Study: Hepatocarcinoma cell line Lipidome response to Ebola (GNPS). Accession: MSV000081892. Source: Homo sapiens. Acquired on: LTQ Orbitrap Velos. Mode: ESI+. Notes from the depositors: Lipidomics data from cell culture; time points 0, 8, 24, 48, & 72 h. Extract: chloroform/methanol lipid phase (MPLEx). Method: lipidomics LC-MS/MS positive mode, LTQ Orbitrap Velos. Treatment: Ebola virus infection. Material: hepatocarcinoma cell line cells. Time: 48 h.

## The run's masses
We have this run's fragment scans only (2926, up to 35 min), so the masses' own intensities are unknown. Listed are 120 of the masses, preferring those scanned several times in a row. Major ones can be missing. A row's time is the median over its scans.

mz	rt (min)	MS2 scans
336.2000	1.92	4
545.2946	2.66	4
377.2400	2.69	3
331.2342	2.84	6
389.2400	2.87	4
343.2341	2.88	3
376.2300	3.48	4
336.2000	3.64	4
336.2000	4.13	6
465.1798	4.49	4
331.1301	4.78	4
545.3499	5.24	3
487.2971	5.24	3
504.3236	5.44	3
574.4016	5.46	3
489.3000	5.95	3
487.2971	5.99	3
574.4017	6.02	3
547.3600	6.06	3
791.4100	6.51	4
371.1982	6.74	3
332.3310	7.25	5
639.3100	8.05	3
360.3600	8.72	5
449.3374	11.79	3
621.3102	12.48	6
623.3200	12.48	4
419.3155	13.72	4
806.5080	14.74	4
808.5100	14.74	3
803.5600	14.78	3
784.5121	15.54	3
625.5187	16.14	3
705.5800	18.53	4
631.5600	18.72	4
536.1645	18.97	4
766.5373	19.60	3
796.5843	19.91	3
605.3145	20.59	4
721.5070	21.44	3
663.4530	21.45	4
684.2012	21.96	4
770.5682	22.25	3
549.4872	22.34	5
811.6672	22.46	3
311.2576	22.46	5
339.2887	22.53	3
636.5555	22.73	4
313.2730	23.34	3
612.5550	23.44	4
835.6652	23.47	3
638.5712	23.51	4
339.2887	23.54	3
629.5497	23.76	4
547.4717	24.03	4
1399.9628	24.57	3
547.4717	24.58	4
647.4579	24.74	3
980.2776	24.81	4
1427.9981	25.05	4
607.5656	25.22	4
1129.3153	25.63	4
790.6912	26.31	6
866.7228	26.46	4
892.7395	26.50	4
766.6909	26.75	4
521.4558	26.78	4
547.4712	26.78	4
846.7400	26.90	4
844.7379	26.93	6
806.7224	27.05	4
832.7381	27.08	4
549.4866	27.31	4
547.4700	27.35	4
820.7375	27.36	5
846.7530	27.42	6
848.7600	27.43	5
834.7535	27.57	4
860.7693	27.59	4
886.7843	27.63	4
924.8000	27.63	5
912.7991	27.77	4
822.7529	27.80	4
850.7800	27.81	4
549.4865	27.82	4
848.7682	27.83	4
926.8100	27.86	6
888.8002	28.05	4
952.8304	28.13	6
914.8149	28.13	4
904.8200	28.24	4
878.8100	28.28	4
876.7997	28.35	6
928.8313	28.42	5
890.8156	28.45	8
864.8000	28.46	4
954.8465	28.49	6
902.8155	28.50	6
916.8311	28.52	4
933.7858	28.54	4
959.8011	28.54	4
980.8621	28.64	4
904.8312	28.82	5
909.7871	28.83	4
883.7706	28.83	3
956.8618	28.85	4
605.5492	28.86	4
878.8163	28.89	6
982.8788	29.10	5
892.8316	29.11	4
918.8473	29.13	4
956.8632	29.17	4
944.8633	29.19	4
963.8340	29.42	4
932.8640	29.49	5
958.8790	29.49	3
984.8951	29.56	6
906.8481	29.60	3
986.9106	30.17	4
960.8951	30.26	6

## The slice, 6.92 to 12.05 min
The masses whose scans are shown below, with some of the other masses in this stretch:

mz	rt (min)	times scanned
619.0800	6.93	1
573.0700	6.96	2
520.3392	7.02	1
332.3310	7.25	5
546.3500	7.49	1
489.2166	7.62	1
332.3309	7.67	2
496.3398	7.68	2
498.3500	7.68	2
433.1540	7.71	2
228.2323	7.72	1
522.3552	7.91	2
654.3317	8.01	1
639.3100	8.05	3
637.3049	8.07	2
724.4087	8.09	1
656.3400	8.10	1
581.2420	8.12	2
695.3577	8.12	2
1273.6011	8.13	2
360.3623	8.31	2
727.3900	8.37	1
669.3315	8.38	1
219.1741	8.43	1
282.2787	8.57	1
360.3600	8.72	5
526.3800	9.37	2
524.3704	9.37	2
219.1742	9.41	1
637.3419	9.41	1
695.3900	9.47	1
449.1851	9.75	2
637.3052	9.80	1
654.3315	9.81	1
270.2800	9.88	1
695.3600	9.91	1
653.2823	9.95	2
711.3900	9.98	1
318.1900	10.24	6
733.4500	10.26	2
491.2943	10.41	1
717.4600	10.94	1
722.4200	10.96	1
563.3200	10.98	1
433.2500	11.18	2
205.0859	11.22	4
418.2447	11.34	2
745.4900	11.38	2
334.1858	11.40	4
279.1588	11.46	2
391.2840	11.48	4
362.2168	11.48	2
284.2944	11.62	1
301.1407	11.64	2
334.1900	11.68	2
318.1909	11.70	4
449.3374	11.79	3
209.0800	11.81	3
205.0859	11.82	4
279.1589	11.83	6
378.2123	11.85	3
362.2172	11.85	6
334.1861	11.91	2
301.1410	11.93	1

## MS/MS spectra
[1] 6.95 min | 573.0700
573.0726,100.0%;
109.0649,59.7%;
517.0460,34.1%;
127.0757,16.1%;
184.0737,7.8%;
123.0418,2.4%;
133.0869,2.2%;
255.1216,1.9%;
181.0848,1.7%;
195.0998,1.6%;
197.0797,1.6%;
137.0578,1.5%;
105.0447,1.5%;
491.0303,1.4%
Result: Fragments with one fitting formula: 127.0757 C7H11O2+, 109.0649 C7H9O+.

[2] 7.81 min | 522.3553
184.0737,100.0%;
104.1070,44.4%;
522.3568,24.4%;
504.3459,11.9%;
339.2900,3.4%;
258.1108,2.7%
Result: lysophosphatidylcholine; LPC 18:1; C26H52NO7P; [M+H]+.
Peak assignments: 104.1070 = C5H14NO+; 184.0737 = C5H15NO4P+; 504.3459 = C26H51NO6P+ (loss of H2O); 522.3568 = C26H53NO7P+ precursor

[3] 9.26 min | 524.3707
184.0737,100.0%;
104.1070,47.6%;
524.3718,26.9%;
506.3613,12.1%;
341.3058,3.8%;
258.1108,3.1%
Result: Level 3: LPC 18:0 | C26H54NO7P | [M+H]+.
Peak assignments: 104.1070 = C5H14NO+; 184.0737 = C5H15NO4P+; 506.3613 = C26H53NO6P+ (loss of H2O); 524.3718 = C26H55NO7P+ precursor

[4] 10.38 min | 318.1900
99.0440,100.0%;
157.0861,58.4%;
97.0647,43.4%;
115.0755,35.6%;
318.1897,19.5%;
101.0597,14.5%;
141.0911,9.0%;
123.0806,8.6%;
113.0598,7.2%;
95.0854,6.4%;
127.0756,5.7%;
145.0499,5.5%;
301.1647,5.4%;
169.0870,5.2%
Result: Likely formula C15H24O6 ([M+NH4]+, ion C15H28NO6+).
Peak assignments: 95.0854 = C7H11+; 97.0647 = C6H9O+; 99.0440 = C5H7O2+; 101.0597 = C5H9O2+; 113.0598 = C6H9O2+; 115.0755 = C6H11O2+; 123.0806 = C8H11O+; 127.0756 = C7H11O2+; 141.0911 = C8H13O2+; 145.0499 = C6H9O4+; 157.0861 = C8H13O3+; 169.0870 = C9H13O3+; 301.1647 = C15H25O6+ (loss of NH3); 318.1897 = C15H28NO6+ precursor

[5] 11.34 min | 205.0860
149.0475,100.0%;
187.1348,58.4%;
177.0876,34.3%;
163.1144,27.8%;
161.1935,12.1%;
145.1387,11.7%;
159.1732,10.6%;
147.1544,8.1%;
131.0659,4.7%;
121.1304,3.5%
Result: Best ion formula, uncertain: C12H13O3+. A better scan would help confirm this. Some main peaks are unassigned, so the spectrum may be mixed.

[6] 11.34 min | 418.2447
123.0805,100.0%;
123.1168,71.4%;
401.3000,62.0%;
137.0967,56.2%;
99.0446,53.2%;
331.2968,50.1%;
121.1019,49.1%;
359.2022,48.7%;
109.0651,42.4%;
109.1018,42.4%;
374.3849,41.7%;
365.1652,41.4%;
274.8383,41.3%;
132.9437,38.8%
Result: Best ion formula, uncertain: C20H36NO8+. A better scan would help confirm this.

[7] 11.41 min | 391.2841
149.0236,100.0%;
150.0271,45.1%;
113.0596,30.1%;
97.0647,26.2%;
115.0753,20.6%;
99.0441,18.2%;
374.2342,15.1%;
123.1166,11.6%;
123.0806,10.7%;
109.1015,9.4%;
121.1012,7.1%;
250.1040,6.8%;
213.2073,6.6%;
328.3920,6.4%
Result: Likely formula C24H38O4 ([M+H]+, ion C24H39O4+). Class: Benzene and substituted derivatives.
Peak assignments: 97.0647 = C6H9O+; 99.0441 = C5H7O2+; 109.1015 = C8H13+; 113.0596 = C6H9O2+; 115.0753 = C6H11O2+; 121.1012 = C9H13+; 123.0806 = C8H11O+; 123.1166 = C9H15+; 149.0236 = C8H5O3+

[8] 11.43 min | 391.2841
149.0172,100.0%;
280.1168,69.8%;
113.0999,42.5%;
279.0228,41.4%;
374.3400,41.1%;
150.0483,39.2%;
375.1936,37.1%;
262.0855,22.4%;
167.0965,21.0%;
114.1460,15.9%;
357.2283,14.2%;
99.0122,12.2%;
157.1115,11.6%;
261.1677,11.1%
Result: Ion formula C24H39O4+; adduct and structure open. A better scan would help confirm this. Some main peaks are unassigned, so the spectrum may be mixed.

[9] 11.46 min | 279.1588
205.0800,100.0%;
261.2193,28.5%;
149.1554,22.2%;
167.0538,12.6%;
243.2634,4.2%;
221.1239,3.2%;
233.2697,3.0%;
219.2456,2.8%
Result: Ion formula C16H23O4+; adduct and structure open. A better scan would help confirm this. Some main peaks are unassigned, so the spectrum may be mixed.

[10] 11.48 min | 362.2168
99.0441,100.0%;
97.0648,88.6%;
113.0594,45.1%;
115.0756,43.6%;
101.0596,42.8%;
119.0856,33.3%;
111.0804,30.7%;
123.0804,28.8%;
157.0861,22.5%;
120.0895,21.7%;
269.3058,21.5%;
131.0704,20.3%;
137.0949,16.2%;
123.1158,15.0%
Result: Likely formula C17H28O7 ([M+NH4]+, ion C17H32NO7+).
Peak assignments: 97.0648 = C6H9O+; 99.0441 = C5H7O2+; 101.0596 = C5H9O2+; 111.0804 = C7H11O+; 113.0594 = C6H9O2+; 115.0756 = C6H11O2+; 119.0856 = C9H11+; 123.0804 = C8H11O+; 131.0704 = C6H11O3+; 157.0861 = C8H13O3+

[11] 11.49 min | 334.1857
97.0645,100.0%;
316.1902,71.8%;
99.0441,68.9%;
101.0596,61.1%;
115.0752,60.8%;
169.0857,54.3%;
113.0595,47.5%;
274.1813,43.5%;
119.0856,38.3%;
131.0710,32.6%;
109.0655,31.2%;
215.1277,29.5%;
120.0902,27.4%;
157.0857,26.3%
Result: Fragments with one fitting formula: 157.0857 C8H13O3+, 119.0856 C9H11+, 115.0752 C6H11O2+, 113.0595 C6H9O2+, 101.0596 C5H9O2+, 99.0441 C5H7O2+, 97.0645 C6H9O+.

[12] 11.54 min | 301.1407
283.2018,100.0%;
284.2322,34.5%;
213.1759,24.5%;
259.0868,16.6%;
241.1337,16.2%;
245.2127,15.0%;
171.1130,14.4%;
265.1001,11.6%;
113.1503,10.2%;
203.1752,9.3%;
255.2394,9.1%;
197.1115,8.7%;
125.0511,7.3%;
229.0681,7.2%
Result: Ion formula C16H22NaO4+; adduct and structure open. This ion alone may not settle the call. Some main peaks are unassigned, so the spectrum may be mixed.

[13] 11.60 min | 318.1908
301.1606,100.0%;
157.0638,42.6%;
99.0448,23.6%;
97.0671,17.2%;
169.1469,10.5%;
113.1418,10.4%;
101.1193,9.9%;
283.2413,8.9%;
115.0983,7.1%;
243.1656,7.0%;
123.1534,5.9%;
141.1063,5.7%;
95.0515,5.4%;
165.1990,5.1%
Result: Ion formula C15H28NO6+; adduct and structure open. A better scan would help confirm this.

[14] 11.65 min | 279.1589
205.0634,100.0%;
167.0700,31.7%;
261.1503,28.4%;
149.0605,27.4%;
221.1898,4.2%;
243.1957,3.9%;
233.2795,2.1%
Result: Best ion formula, uncertain: C16H23O4+. Some main peaks are unassigned, so the spectrum may be mixed.

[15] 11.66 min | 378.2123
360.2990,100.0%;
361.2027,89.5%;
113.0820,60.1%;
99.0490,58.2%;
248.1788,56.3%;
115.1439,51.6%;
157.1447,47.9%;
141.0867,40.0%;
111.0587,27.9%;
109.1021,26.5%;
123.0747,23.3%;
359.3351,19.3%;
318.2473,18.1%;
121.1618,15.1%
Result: Fragments with one fitting formula: 157.1447 C7H17N4+, 113.0820 C4H9N4+.

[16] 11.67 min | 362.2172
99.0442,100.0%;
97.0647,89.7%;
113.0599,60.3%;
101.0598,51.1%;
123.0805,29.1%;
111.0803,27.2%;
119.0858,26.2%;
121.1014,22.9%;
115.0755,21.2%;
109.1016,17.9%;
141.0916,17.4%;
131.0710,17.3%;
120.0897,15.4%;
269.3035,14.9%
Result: Likely formula C17H28O7 ([M+NH4]+, ion C17H32NO7+).
Peak assignments: 97.0647 = C6H9O+; 99.0442 = C5H7O2+; 101.0598 = C5H9O2+; 109.1016 = C8H13+; 111.0803 = C7H11O+; 113.0599 = C6H9O2+; 115.0755 = C6H11O2+; 119.0858 = C9H11+; 121.1014 = C9H13+; 123.0805 = C8H11O+; 131.0710 = C6H11O3+; 141.0916 = C8H13O2+

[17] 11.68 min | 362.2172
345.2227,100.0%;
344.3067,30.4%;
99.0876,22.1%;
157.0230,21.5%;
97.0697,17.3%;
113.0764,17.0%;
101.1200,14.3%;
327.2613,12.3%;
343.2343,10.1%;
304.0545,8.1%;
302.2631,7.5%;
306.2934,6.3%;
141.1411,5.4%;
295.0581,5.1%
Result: Ion formula C17H32NO7+; adduct and structure open. A better scan would help confirm this. Some main peaks are unassigned, so the spectrum may be mixed.

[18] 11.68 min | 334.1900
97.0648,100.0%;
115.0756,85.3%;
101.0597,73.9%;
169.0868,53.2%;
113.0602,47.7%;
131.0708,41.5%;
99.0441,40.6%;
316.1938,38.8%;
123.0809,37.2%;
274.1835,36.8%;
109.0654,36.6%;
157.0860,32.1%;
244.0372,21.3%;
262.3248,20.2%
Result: Fragments with one fitting formula: 157.0860 C8H13O3+, 131.0708 C6H11O3+, 123.0809 C8H11O+, 115.0756 C6H11O2+, 113.0602 C6H9O2+, 109.0654 C7H9O+, 101.0597 C5H9O2+, 99.0441 C5H7O2+, 97.0648 C6H9O+.

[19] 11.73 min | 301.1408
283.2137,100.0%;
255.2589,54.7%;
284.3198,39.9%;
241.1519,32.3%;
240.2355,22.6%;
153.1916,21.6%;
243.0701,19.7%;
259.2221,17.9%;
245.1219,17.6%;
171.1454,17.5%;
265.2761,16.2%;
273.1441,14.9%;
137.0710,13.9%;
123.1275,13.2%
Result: Ion formula C16H22NaO4+; adduct and structure open. This ion alone may not settle the call. Some main peaks are unassigned, so the spectrum may be mixed.

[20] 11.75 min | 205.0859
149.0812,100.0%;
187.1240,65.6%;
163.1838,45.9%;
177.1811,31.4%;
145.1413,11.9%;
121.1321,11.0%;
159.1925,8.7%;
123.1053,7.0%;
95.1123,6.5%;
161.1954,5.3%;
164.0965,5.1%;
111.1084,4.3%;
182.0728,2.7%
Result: Best ion formula, uncertain: C12H13O3+. A better scan would help confirm this. Some main peaks are unassigned, so the spectrum may be mixed.

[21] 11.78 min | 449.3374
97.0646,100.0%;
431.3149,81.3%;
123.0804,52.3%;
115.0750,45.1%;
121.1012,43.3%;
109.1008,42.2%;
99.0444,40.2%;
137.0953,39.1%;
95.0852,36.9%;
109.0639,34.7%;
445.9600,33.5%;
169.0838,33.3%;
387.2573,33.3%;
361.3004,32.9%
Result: Ion formula C26H45N2O4+; adduct and structure open. A better scan would help confirm this.
Peak assignments: 95.0852 = C7H11+; 97.0646 = C6H9O+; 99.0444 = C5H7O2+; 109.1008 = C8H13+; 115.0750 = C6H11O2+; 121.1012 = C9H13+; 123.0804 = C8H11O+; 137.0953 = C9H13O+

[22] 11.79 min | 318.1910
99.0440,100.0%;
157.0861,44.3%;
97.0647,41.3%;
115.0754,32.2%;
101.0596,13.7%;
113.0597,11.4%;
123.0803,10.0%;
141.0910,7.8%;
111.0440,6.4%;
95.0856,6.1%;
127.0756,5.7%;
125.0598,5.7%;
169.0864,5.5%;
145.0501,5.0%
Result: Likely formula C15H24O6 ([M+NH4]+, ion C15H28NO6+).
Peak assignments: 95.0856 = C7H11+; 97.0647 = C6H9O+; 99.0440 = C5H7O2+; 101.0596 = C5H9O2+; 111.0440 = C6H7O2+; 113.0597 = C6H9O2+; 115.0754 = C6H11O2+; 123.0803 = C8H11O+; 125.0598 = C7H9O2+; 127.0756 = C7H11O2+; 141.0910 = C8H13O2+; 145.0501 = C6H9O4+; 157.0861 = C8H13O3+; 169.0864 = C9H13O3+
Chance of each structure for C15H24O6 [M+NH4]+: CC=COC1C(C2COC(C)(C)O2)OC2OC(C)(C)OC21 0.11; something else 0.89

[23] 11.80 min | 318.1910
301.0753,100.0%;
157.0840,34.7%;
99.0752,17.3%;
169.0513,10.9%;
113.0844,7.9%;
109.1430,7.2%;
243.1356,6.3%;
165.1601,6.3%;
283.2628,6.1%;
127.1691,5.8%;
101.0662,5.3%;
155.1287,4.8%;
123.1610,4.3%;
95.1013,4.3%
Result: Ion formula C15H28NO6+; adduct and structure open. A better scan would help confirm this. Some main peaks are unassigned, so the spectrum may be mixed.

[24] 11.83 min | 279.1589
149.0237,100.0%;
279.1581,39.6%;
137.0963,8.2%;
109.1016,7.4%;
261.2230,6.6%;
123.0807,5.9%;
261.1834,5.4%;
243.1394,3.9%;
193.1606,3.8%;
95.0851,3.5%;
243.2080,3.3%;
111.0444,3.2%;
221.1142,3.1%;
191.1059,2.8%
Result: Likely formula C16H22O4 ([M+H]+, ion C16H23O4+). Class: Benzene and substituted derivatives.
Peak assignments: 109.1016 = C8H13+; 123.0807 = C8H11O+; 137.0963 = C9H13O+; 149.0237 = C8H5O3+; 279.1581 = C16H23O4+ precursor

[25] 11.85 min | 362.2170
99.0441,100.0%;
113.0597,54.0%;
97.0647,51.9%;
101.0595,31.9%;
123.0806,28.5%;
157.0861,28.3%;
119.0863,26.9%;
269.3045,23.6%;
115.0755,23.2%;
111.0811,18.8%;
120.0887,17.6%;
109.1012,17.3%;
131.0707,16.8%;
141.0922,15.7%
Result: Likely formula C17H28O7 ([M+NH4]+, ion C17H32NO7+).
Peak assignments: 97.0647 = C6H9O+; 99.0441 = C5H7O2+; 101.0595 = C5H9O2+; 109.1012 = C8H13+; 111.0811 = C7H11O+; 113.0597 = C6H9O2+; 115.0755 = C6H11O2+; 119.0863 = C9H11+; 123.0806 = C8H11O+; 131.0707 = C6H11O3+; 141.0922 = C8H13O2+; 157.0861 = C8H13O3+

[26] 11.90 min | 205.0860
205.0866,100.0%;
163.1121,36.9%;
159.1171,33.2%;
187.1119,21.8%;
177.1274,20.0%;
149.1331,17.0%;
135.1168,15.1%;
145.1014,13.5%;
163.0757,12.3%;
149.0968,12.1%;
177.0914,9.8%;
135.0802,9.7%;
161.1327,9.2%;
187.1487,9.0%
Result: Best ion formula, uncertain: C12H13O3+. A better scan would help confirm this.

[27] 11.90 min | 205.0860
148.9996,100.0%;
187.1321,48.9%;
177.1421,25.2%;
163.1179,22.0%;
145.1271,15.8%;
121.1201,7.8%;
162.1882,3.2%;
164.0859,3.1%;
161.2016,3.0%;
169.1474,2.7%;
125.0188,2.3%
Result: Best ion formula, uncertain: C12H13O3+. A better scan would help confirm this. Some main peaks are unassigned, so the spectrum may be mixed.

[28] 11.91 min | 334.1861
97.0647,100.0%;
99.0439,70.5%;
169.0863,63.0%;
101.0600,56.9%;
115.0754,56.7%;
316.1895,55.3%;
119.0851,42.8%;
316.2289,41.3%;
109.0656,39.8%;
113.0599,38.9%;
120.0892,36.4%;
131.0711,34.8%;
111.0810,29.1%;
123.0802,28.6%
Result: Best ion formula, uncertain: C15H28NO7+. This spectrum alone may not be enough to confirm it.
Peak assignments: 97.0647 = C6H9O+; 99.0439 = C5H7O2+; 101.0600 = C5H9O2+; 109.0656 = C7H9O+; 111.0810 = C7H11O+; 113.0599 = C6H9O2+; 115.0754 = C6H11O2+; 119.0851 = C9H11+; 123.0802 = C8H11O+; 131.0711 = C6H11O3+; 169.0863 = C9H13O3+

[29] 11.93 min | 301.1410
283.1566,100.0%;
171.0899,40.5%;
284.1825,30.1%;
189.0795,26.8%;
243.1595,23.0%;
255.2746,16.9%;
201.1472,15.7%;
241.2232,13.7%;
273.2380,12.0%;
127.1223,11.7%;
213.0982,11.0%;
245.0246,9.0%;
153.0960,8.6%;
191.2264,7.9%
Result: Best ion formula, uncertain: C16H22NaO4+. A better scan would help confirm this. Some main peaks are unassigned, so the spectrum may be mixed.

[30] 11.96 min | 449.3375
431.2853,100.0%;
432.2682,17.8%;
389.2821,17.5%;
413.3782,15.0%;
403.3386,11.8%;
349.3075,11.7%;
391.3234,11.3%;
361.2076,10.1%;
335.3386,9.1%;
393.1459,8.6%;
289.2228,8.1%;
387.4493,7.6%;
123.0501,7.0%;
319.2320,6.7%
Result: Best ion formula, uncertain: C26H45N2O4+. A better scan would help confirm this. Some main peaks are unassigned, so the spectrum may be mixed.

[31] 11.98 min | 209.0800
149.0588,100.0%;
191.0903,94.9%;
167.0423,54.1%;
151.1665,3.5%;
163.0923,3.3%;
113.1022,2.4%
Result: Ion formula C11H13O4+; adduct and structure open. A better scan would help confirm this. Some main peaks are unassigned, so the spectrum may be mixed.

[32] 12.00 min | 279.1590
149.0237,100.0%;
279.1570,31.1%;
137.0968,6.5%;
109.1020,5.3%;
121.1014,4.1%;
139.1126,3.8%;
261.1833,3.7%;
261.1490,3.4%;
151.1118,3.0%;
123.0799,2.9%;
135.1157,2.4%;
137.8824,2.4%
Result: [M+H]+ of C16H22O4; a weak lead is Dibutyl phthalate, CCCCOC(=O)c1ccccc1C(=O)OCCCC or something close to it. Class: Benzene and substituted derivatives.
Peak assignments: 109.1020 = C8H13+; 121.1014 = C9H13+; 137.0968 = C9H13O+; 149.0237 = C8H5O3+; 279.1570 = C16H23O4+ precursor

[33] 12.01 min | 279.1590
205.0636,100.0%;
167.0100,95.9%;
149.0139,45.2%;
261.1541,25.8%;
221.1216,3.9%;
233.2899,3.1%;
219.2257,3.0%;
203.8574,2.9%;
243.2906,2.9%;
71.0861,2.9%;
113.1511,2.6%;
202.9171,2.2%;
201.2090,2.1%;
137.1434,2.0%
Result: Ion formula C16H23O4+; adduct and structure open. A better scan would help confirm this. Some main peaks are unassigned, so the spectrum may be mixed.

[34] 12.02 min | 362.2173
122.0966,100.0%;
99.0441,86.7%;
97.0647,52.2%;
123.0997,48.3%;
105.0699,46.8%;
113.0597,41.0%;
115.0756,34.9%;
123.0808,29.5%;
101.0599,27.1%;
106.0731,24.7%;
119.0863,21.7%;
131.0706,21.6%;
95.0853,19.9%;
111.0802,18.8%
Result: Ion formula C17H32NO7+; adduct and structure open. A better scan would help confirm this.
Peak assignments: 95.0853 = C7H11+; 97.0647 = C6H9O+; 99.0441 = C5H7O2+; 101.0599 = C5H9O2+; 105.0699 = C8H9+; 111.0802 = C7H11O+; 113.0597 = C6H9O2+; 115.0756 = C6H11O2+; 119.0863 = C9H11+; 123.0808 = C8H11O+; 131.0706 = C6H11O3+

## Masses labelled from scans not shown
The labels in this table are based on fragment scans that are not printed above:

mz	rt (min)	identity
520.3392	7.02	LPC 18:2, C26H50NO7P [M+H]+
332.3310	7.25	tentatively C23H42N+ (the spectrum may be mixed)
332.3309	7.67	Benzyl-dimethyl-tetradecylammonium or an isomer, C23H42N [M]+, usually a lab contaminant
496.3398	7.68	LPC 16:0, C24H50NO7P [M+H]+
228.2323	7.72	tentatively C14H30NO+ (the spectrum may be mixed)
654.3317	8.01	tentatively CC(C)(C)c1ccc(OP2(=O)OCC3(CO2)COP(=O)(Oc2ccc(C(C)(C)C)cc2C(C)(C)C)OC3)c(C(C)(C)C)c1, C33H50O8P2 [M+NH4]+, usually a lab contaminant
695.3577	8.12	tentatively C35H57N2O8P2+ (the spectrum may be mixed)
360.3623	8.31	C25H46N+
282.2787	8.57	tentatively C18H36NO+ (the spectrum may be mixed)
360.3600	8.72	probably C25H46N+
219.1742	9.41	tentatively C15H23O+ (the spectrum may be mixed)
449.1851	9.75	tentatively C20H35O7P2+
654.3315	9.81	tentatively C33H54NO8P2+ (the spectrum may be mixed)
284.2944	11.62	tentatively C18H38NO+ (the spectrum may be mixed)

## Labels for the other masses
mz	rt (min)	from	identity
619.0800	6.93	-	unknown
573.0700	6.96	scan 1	unknown
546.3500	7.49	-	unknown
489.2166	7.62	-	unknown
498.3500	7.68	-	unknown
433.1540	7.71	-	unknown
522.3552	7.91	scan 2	LPC 18:1, C26H52NO7P [M+H]+
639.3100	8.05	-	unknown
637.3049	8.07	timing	probably [M+H]+ of the molecule that gives 654.3317 (C33H50O8P2), usually a lab contaminant
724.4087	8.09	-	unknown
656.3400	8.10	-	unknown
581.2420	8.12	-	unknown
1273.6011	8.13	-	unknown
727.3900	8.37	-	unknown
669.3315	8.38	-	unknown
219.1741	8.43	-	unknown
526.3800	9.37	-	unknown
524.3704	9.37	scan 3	LPC 18:0, C26H54NO7P [M+H]+
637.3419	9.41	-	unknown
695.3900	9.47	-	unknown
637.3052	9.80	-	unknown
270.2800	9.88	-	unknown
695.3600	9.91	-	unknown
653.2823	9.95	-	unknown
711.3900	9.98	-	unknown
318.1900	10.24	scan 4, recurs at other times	probably C15H24O6 [M+NH4]+ (perhaps background, or a peak's tail)
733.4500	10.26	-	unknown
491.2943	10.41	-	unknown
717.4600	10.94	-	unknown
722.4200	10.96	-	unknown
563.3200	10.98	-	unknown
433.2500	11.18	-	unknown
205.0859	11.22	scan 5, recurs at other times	tentatively C12H13O3+ (the spectrum may be mixed) (perhaps background, or a peak's tail)
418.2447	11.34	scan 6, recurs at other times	tentatively C20H36NO8+ (perhaps background, or a peak's tail)
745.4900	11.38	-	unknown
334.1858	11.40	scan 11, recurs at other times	unknown (perhaps background, or a peak's tail)
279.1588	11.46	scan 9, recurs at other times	probably C16H23O4+ (the spectrum may be mixed) (perhaps background, or a peak's tail)
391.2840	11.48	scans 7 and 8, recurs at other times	probably C24H38O4 [M+H]+ (perhaps background, or a peak's tail)
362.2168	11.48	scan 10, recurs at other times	probably C17H28O7 [M+NH4]+ (perhaps background, or a peak's tail)
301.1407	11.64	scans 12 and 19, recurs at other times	probably C16H22NaO4+ (the spectrum may be mixed) (perhaps background, or a peak's tail)
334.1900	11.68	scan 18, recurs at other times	unknown (perhaps background, or a peak's tail)
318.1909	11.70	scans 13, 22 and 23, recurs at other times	probably C15H24O6 [M+NH4]+ (perhaps background, or a peak's tail)
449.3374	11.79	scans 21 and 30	probably C26H45N2O4+
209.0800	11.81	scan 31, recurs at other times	probably C11H13O4+ (the spectrum may be mixed) (perhaps background, or a peak's tail)
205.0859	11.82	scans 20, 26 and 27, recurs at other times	tentatively C12H13O3+ (the spectrum may be mixed) (perhaps background, or a peak's tail)
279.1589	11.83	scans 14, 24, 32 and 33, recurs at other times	tentatively Dibutyl phthalate or an isomer, C16H22O4 [M+H]+, usually a lab contaminant (perhaps background, or a peak's tail)
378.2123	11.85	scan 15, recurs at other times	unknown (perhaps background, or a peak's tail)
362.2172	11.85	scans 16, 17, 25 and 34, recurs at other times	probably C17H28O7 [M+NH4]+ (perhaps background, or a peak's tail)
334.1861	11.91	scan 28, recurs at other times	tentatively C15H28NO7+ (perhaps background, or a peak's tail)
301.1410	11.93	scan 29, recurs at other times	tentatively C16H22NaO4+ (the spectrum may be mixed) (perhaps background, or a peak's tail)

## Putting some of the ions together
- At 8.01 min, 2 masses probably come from one molecule, tentatively CC(C)(C)c1ccc(OP2(=O)OCC3(CO2)COP(=O)(Oc2ccc(C(C)(C)C)cc2C(C)(C)C)OC3)c(C(C)(C)C)c1 (C33H50O8P2), usually a lab contaminant: 654.3317 [M+NH4]+ and 637.3049 [M+H]+.